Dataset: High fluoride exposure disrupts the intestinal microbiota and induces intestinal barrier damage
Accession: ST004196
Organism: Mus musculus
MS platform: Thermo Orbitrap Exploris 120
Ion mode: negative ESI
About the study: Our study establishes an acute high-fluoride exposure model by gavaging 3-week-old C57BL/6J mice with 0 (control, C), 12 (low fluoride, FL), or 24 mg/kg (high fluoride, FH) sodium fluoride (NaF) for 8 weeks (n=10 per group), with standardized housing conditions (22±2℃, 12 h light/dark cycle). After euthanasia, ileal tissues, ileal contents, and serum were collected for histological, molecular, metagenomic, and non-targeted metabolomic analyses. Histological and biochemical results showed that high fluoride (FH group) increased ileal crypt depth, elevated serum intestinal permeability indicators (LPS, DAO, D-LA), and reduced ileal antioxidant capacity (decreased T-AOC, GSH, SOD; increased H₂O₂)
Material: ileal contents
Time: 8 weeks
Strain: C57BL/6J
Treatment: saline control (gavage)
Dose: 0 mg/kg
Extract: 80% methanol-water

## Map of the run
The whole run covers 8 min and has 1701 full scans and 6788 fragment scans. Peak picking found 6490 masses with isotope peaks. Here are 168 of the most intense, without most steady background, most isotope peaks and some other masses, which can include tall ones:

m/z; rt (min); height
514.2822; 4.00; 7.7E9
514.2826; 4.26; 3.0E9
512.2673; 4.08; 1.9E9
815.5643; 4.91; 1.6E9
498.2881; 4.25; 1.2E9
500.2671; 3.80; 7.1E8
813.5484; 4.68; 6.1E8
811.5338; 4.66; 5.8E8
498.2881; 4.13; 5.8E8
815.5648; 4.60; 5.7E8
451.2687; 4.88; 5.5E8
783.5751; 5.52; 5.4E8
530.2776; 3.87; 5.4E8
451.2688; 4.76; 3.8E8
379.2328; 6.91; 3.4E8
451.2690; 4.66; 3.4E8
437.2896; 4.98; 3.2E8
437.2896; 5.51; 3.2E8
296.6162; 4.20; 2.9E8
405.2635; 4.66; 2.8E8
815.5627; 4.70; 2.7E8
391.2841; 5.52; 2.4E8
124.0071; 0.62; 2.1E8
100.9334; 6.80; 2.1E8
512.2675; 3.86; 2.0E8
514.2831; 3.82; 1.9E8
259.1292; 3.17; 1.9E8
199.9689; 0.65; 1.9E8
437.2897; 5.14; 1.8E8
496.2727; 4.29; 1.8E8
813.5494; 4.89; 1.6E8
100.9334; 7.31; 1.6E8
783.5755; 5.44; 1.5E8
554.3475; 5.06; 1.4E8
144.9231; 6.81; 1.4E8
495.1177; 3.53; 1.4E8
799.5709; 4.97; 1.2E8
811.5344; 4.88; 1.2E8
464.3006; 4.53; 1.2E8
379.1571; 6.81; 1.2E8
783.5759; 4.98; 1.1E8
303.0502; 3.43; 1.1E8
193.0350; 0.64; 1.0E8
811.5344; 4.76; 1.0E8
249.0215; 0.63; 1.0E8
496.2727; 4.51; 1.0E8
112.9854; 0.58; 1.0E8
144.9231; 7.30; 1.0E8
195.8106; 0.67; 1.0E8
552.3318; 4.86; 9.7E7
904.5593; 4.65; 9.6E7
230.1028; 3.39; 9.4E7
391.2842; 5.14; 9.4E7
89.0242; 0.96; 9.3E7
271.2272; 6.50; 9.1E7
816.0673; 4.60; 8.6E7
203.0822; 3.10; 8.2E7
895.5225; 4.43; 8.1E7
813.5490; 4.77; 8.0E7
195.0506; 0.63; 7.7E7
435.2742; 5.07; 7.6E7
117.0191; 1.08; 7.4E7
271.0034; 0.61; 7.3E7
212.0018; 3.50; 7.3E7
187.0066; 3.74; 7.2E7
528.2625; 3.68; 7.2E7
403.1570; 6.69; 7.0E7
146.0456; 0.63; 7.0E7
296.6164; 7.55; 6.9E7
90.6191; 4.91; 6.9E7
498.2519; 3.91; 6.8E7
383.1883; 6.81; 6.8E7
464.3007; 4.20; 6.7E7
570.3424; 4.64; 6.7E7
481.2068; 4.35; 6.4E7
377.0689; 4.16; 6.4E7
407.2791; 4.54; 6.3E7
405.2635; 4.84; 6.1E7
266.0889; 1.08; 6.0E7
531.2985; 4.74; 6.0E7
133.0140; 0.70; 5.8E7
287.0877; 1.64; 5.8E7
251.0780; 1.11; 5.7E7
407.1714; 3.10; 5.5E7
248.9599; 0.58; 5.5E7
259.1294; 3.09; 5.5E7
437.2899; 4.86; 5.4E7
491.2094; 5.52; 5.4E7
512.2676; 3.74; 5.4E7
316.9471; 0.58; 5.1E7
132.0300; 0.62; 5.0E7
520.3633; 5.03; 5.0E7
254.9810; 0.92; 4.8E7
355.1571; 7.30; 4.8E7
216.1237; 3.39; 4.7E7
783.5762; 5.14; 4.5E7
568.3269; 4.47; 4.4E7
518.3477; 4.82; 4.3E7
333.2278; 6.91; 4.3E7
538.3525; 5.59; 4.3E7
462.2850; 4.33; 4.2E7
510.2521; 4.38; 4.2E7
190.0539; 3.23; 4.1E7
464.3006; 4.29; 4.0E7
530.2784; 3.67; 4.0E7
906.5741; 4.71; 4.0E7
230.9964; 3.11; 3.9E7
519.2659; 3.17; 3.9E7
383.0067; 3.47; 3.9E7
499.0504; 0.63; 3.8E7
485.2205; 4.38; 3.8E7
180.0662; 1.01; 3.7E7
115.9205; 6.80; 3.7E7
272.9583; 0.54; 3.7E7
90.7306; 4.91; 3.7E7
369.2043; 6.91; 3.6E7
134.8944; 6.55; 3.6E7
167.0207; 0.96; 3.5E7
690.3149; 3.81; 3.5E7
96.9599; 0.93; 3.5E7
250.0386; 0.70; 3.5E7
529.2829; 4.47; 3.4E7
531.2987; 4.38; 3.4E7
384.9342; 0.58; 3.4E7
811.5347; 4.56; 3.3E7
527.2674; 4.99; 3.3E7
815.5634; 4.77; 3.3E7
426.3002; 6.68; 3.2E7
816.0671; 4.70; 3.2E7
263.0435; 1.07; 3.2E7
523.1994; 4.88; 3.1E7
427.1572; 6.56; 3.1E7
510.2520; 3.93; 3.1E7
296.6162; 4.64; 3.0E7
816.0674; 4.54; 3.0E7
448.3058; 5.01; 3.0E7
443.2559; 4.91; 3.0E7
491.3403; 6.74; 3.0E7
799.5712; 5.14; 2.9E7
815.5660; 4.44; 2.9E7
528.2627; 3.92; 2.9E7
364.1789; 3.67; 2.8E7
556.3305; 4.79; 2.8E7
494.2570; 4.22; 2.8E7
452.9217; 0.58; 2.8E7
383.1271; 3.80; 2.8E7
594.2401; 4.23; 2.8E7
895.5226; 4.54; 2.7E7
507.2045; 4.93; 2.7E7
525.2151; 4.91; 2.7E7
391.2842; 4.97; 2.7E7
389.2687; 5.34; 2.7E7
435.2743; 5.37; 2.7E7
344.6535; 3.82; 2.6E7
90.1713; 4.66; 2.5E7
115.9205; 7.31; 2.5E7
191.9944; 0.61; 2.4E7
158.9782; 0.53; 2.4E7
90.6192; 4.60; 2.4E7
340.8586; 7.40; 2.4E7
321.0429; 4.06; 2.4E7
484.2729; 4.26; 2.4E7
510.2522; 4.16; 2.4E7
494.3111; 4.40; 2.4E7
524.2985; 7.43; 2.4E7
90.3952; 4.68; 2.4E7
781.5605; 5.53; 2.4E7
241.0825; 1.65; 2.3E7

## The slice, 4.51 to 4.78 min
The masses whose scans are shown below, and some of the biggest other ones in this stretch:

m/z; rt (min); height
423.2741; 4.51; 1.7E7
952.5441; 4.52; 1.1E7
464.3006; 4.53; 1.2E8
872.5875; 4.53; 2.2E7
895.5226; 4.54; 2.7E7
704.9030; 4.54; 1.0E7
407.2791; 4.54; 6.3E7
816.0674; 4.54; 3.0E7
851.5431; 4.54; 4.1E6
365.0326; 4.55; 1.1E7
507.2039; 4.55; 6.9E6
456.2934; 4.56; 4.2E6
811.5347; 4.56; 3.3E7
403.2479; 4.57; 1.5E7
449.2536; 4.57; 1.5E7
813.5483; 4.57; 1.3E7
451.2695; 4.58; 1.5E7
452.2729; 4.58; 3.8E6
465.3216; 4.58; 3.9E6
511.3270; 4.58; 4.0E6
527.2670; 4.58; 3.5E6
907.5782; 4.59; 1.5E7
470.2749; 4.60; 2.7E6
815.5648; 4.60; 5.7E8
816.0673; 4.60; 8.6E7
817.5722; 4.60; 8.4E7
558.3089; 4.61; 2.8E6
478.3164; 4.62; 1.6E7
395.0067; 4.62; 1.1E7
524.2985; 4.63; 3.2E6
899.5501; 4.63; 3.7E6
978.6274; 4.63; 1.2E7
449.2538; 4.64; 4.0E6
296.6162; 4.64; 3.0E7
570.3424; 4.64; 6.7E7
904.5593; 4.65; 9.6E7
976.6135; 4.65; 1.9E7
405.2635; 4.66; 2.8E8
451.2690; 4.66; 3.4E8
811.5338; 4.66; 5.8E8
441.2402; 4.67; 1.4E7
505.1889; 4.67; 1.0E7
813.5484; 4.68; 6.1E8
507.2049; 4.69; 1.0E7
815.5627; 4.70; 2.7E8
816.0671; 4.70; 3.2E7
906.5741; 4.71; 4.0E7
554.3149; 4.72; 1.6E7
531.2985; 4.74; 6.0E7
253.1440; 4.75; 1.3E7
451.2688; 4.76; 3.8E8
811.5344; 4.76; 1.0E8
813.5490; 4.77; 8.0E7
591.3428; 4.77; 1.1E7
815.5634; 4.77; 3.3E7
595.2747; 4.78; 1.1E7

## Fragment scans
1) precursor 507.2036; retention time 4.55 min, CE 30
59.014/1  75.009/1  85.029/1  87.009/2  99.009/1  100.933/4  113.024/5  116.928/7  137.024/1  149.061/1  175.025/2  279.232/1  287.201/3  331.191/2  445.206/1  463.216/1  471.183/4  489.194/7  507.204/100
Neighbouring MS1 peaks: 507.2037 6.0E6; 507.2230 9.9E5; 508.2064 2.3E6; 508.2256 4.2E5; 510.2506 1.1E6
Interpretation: Neutral losses: 2 H2O to 471.183. Formula: undetermined. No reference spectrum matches.

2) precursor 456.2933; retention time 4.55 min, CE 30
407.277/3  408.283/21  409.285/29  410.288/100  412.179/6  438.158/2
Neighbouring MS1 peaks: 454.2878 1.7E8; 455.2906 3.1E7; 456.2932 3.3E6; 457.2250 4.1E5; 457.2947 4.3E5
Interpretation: Neutral losses: CH2O2 to 410.288. Ranked ion formulas (unconfirmed): C28H42NO2S- 0.10. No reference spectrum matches.

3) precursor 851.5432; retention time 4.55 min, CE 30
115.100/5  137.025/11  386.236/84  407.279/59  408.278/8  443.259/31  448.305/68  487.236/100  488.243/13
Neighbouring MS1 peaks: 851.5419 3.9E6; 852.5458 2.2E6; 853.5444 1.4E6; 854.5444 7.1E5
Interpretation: Ion formula C48H80ClO10-; adduct and structure open. This ion alone may not settle the call.

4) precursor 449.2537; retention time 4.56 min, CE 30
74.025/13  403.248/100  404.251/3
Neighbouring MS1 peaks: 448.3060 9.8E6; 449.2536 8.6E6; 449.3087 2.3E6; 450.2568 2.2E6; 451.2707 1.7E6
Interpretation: Ion formula C25H37O7-; adduct and structure open. Confidence 0.98.
Peak assignments: 403.248: C24H35O5- loss of CH2O2

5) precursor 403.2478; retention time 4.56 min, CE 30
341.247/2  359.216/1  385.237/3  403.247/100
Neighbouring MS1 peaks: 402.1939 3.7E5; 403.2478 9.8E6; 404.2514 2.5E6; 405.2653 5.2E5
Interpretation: Comes out with scan 4, whose fragments include this mass, so it may be a piece formed before the scan. From this scan alone: Likely formula C24H36O5 ([M-H]-, ion C24H35O5-). Confidence 0.99.
Peak assignments: 341.247: C23H33O2- loss of CH2O3 | 385.237: C24H33O4- loss of H2O | 403.247: precursor
Structure candidates for C24H36O5 [M-H]-, most likely first: 7alpha,12alpha-dihydroxy-3-oxochol-4-en-24-oate, CC(CCC(=O)O)C1CCC2C3C(O)CC4=CC(=O)CCC4(C)C3CC(O)C12C, p=0.10 | C=C1C(=CC=C2CCCC3(C)C2CCC3C(C)CC(O)C(=O)O)CC(O)CC1O, p=0.10 | 3alpha,11-Dihydroxy-12-oxo-5beta-chol-9(11)-en-24-oic Acid, CC(CCC(=O)O)C1CCC2C3CCC4CC(O)CCC4(C)C3=C(O)C(=O)C12C, p=0.08 | CC(CCC(=O)O)C1CC(=O)C2=C3CCC4CC(O)CCC4(C)C3CC(O)C21C, p=0.07 | 3alpha-Hydroxy-1,7-dioxo-5beta-cholan-24-oic Acid, CC(CCC(=O)O)C1CCC2C3C(=O)CC4CC(O)CC(=O)C4(C)C3CCC12C, p=0.05 | not listed, p=0.60

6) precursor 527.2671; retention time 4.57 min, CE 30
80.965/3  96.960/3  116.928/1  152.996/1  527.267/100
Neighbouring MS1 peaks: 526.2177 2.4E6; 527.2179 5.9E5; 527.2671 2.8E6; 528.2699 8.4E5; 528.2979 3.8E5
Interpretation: Tentative composition C27H43O8S-. This ion alone may not settle the call. Confidence 0.79.
Peak assignments: 80.965: HO3S- | 96.960: HO4S- | 527.267: precursor

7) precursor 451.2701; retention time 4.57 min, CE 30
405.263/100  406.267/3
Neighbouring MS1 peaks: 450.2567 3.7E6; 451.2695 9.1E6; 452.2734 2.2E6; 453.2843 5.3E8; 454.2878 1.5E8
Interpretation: Ion formula C25H39O7-; adduct and structure open. Confidence 1.00.
Peak assignments: 405.263: C24H37O5- loss of CH2O2

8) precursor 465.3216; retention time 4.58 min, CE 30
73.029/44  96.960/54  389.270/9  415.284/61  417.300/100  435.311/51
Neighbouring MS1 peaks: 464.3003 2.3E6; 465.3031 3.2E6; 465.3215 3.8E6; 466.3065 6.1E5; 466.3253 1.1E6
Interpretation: Neutral losses: CH2O to 435.311. Formula: undetermined. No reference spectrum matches.

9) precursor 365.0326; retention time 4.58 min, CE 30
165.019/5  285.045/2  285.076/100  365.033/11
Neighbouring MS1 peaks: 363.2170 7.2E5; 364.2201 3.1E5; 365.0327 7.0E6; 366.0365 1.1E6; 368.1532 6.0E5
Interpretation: Likely formula C16H14O8S ([M-H]-, ion C16H13O8S-). Confidence 0.80.
Peak assignments: 165.019: C8H5O4- | 285.076: C16H13O5- loss of SO3 | 365.033: precursor

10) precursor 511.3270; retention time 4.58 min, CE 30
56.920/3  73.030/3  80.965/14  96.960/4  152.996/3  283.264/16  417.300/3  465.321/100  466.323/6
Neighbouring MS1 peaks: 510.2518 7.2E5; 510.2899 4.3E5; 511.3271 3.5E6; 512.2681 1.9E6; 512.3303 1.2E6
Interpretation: Tentative composition C28H47O8-. Confidence 0.89.
Peak assignments: 283.264: C18H35O2- | 465.321: C27H45O6- loss of CH2O2

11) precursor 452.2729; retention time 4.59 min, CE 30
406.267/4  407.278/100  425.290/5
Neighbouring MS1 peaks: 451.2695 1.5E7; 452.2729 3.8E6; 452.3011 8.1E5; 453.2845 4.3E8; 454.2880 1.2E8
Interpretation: Ion formula C25H39O7-; adduct and structure open. The selected precursor is its M+1 isotope peak.

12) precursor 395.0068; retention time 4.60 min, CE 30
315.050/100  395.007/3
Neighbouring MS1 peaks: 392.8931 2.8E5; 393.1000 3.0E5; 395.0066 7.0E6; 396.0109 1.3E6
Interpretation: Likely formula C16H12O10S ([M-H]-, ion C16H11O10S-). Confidence 1.00. Class: Flavonoids.
Peak assignments: 315.050: C16H11O7- loss of SO3 | 395.007: precursor
Structure candidates for C16H12O10S [M-H]-, most likely first: COc1cc(O)c2c(=O)c(O)c(-c3ccc(O)c(OS(=O)(=O)O)c3)oc2c1 (in silico), p=0.15 | Rhamnetin 3-O-sulfate, COc1cc(O)c2c(=O)c(OS(=O)(=O)O)c(-c3ccc(O)c(O)c3)oc2c1, p=0.07 | not listed, p=0.78

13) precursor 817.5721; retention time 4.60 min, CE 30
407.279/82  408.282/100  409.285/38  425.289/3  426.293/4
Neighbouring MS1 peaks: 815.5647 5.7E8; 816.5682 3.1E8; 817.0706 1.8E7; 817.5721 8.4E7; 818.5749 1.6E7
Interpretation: Ion formula C48H79O10-; adduct and structure open. The selected precursor is its M+2 isotope peak. Confidence 0.96.

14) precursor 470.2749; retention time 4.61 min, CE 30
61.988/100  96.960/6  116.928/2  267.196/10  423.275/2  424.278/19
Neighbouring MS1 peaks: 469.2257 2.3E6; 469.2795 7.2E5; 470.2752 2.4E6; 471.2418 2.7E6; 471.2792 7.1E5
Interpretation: Tentative composition C24H40NO8-. A better scan would help confirm this. Confidence 0.79.
Peak assignments: 267.196: C16H27O3-

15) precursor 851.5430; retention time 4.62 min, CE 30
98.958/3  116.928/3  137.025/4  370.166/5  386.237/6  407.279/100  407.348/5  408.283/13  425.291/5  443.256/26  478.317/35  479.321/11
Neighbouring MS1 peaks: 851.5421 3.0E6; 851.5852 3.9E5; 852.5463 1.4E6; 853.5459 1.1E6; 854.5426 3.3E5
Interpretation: Ion formula C48H80ClO10-; adduct and structure open. This ion alone may not settle the call. Confidence 0.96.
Peak assignments: 407.279: C24H39O5- | 425.291: C24H41O6- | 443.256: C24H40ClO5-

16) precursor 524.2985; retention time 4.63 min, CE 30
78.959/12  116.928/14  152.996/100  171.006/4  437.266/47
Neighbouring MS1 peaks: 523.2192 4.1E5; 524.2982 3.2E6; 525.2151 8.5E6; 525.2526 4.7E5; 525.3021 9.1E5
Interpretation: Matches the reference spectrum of LPS 18:0: C24H48NO9P, ion [M-H]-.
Peak assignments: 78.959: O3P- | 152.996: C3H6O5P- | 171.006: C3H8O6P- | 437.266: C21H42O7P- loss of C3H5NO2

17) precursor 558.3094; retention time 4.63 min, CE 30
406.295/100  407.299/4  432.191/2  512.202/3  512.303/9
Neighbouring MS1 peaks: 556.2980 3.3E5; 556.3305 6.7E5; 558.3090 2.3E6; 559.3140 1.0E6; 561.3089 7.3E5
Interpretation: Tentative composition C28H48NO8S-. Confidence 0.87. Class: Steroids and steroid derivatives.
Peak assignments: 406.295: C24H40NO4- | 512.303: C27H46NO6S- loss of CH2O2

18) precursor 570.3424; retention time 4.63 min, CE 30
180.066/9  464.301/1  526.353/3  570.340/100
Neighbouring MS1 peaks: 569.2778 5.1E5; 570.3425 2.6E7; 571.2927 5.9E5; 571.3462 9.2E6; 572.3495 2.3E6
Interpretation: Likely Tyr-CA, CC(CCC(=O)NC(Cc1ccc(O)cc1)C(=O)O)C1CCC2C3C(O)CC4CC(O)CCC4(C)C3CC(O)C12C or a close isomer (C33H49NO7, [M-H]-). Confidence 0.88.
Peak assignments: 180.066: C9H10NO3- | 464.301: C26H42NO6- | 526.353: C32H48NO5- loss of CO2 | 570.340: precursor
Structure candidates for C33H49NO7 [M-H]-, most likely first: Tyr-CA, CC(CCC(=O)NC(Cc1ccc(O)cc1)C(=O)O)C1CCC2C3C(O)CC4CC(O)CCC4(C)C3CC(O)C12C, p=0.10 | Tyr-aMCA, CC(CCC(=O)NC(Cc1ccc(O)cc1)C(=O)O)C1CCC2C3C(O)C(O)C4CC(O)CCC4(C)C3CCC12C (in silico), p=0.05 | CC(CCC(=O)NC(Cc1ccc(O)cc1)C(=O)O)C1C(O)CC2C3C(O)CC4CC(O)CCC4(C)C3CCC21C (in silico), p=0.03 | not listed, p=0.82

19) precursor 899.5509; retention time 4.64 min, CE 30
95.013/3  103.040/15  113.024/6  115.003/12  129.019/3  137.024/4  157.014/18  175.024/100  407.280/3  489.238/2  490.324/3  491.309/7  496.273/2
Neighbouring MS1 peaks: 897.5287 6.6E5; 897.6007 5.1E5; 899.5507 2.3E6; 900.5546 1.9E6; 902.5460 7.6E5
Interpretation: Formula: undetermined. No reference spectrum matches.

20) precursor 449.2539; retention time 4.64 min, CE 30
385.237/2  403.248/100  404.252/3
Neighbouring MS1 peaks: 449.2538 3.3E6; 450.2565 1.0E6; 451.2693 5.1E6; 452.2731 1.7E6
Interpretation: Ion formula C25H37O7-; adduct and structure open. Confidence 0.95.
Peak assignments: 403.248: C24H35O5- loss of CH2O2

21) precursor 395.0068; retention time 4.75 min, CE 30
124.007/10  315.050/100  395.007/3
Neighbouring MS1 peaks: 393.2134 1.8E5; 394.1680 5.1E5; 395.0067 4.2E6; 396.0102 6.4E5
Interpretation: Likely formula C16H12O10S ([M-H]-, ion C16H11O10S-). Confidence 1.00.
Peak assignments: 315.050: C16H11O7- loss of SO3 | 395.007: precursor
Structure candidates for C16H12O10S [M-H]-, most likely first: COc1cc(O)c2c(=O)c(O)c(-c3ccc(O)c(OS(=O)(=O)O)c3)oc2c1 (in silico), p=0.15 | Rhamnetin 3-O-sulfate, COc1cc(O)c2c(=O)c(OS(=O)(=O)O)c(-c3ccc(O)c(O)c3)oc2c1, p=0.07 | not listed, p=0.78

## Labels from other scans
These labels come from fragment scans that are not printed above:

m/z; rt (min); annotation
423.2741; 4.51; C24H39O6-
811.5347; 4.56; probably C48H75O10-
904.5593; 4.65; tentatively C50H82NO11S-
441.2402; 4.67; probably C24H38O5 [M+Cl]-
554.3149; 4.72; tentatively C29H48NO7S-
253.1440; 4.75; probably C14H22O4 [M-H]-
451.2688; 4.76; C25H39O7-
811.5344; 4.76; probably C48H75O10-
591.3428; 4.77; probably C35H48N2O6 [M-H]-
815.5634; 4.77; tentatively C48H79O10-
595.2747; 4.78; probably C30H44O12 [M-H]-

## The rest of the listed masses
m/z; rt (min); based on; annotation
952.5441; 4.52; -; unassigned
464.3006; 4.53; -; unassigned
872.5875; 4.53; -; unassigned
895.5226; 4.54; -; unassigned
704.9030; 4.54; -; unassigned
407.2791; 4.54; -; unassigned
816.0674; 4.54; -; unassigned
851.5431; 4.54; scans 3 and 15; probably C48H80ClO10-
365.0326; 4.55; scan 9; probably C16H14O8S [M-H]-
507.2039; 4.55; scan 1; unassigned
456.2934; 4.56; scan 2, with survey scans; probably an isotope peak of 453.2843
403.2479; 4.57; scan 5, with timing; C24H35O5-, probably an in-source fragment of the molecule that gives 449.2536 (C25H37O7-)
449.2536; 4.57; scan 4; C25H37O7-
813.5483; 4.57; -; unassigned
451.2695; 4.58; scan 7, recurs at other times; C25H39O7- (perhaps background, or a peak's tail)
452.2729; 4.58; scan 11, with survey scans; probably an isotope peak of 451.2695
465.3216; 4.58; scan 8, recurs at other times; unassigned (perhaps background, or a peak's tail)
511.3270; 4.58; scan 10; tentatively C28H47O8-
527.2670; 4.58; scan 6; tentatively C27H43O8S-
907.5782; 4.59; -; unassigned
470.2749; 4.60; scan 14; tentatively C24H40NO8-
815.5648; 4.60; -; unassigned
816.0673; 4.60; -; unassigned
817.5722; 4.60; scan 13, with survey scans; probably an isotope peak of 815.5648
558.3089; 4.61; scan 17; tentatively C28H48NO8S-
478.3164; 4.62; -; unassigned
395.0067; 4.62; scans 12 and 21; probably C16H12O10S [M-H]-
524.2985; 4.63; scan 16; putatively LPS 18:0, C24H48NO9P [M-H]-
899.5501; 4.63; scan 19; unassigned
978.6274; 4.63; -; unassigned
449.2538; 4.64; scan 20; C25H37O7-
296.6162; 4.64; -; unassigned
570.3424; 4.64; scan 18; likely Tyr-CA or an isomer, C33H49NO7 [M-H]-
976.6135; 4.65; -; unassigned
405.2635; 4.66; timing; probably [M-H]- of the molecule that gives 441.2402 (C24H38O5)
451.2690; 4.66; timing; probably [M+HCOO]- of the molecule that gives 441.2402 (C24H38O5)
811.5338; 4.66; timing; probably [2M-H]- of the molecule that gives 441.2402 (C24H38O5)
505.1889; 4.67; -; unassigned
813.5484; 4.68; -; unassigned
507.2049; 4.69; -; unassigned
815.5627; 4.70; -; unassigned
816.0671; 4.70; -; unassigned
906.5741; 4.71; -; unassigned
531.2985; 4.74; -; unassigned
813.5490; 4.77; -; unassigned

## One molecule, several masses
- At 4.67 min, 4 masses probably come from one molecule, C24H38O5: 441.2402 [M+Cl]-, 405.2635 [M-H]-, 451.2690 [M+HCOO]- and 811.5338 [2M-H]-.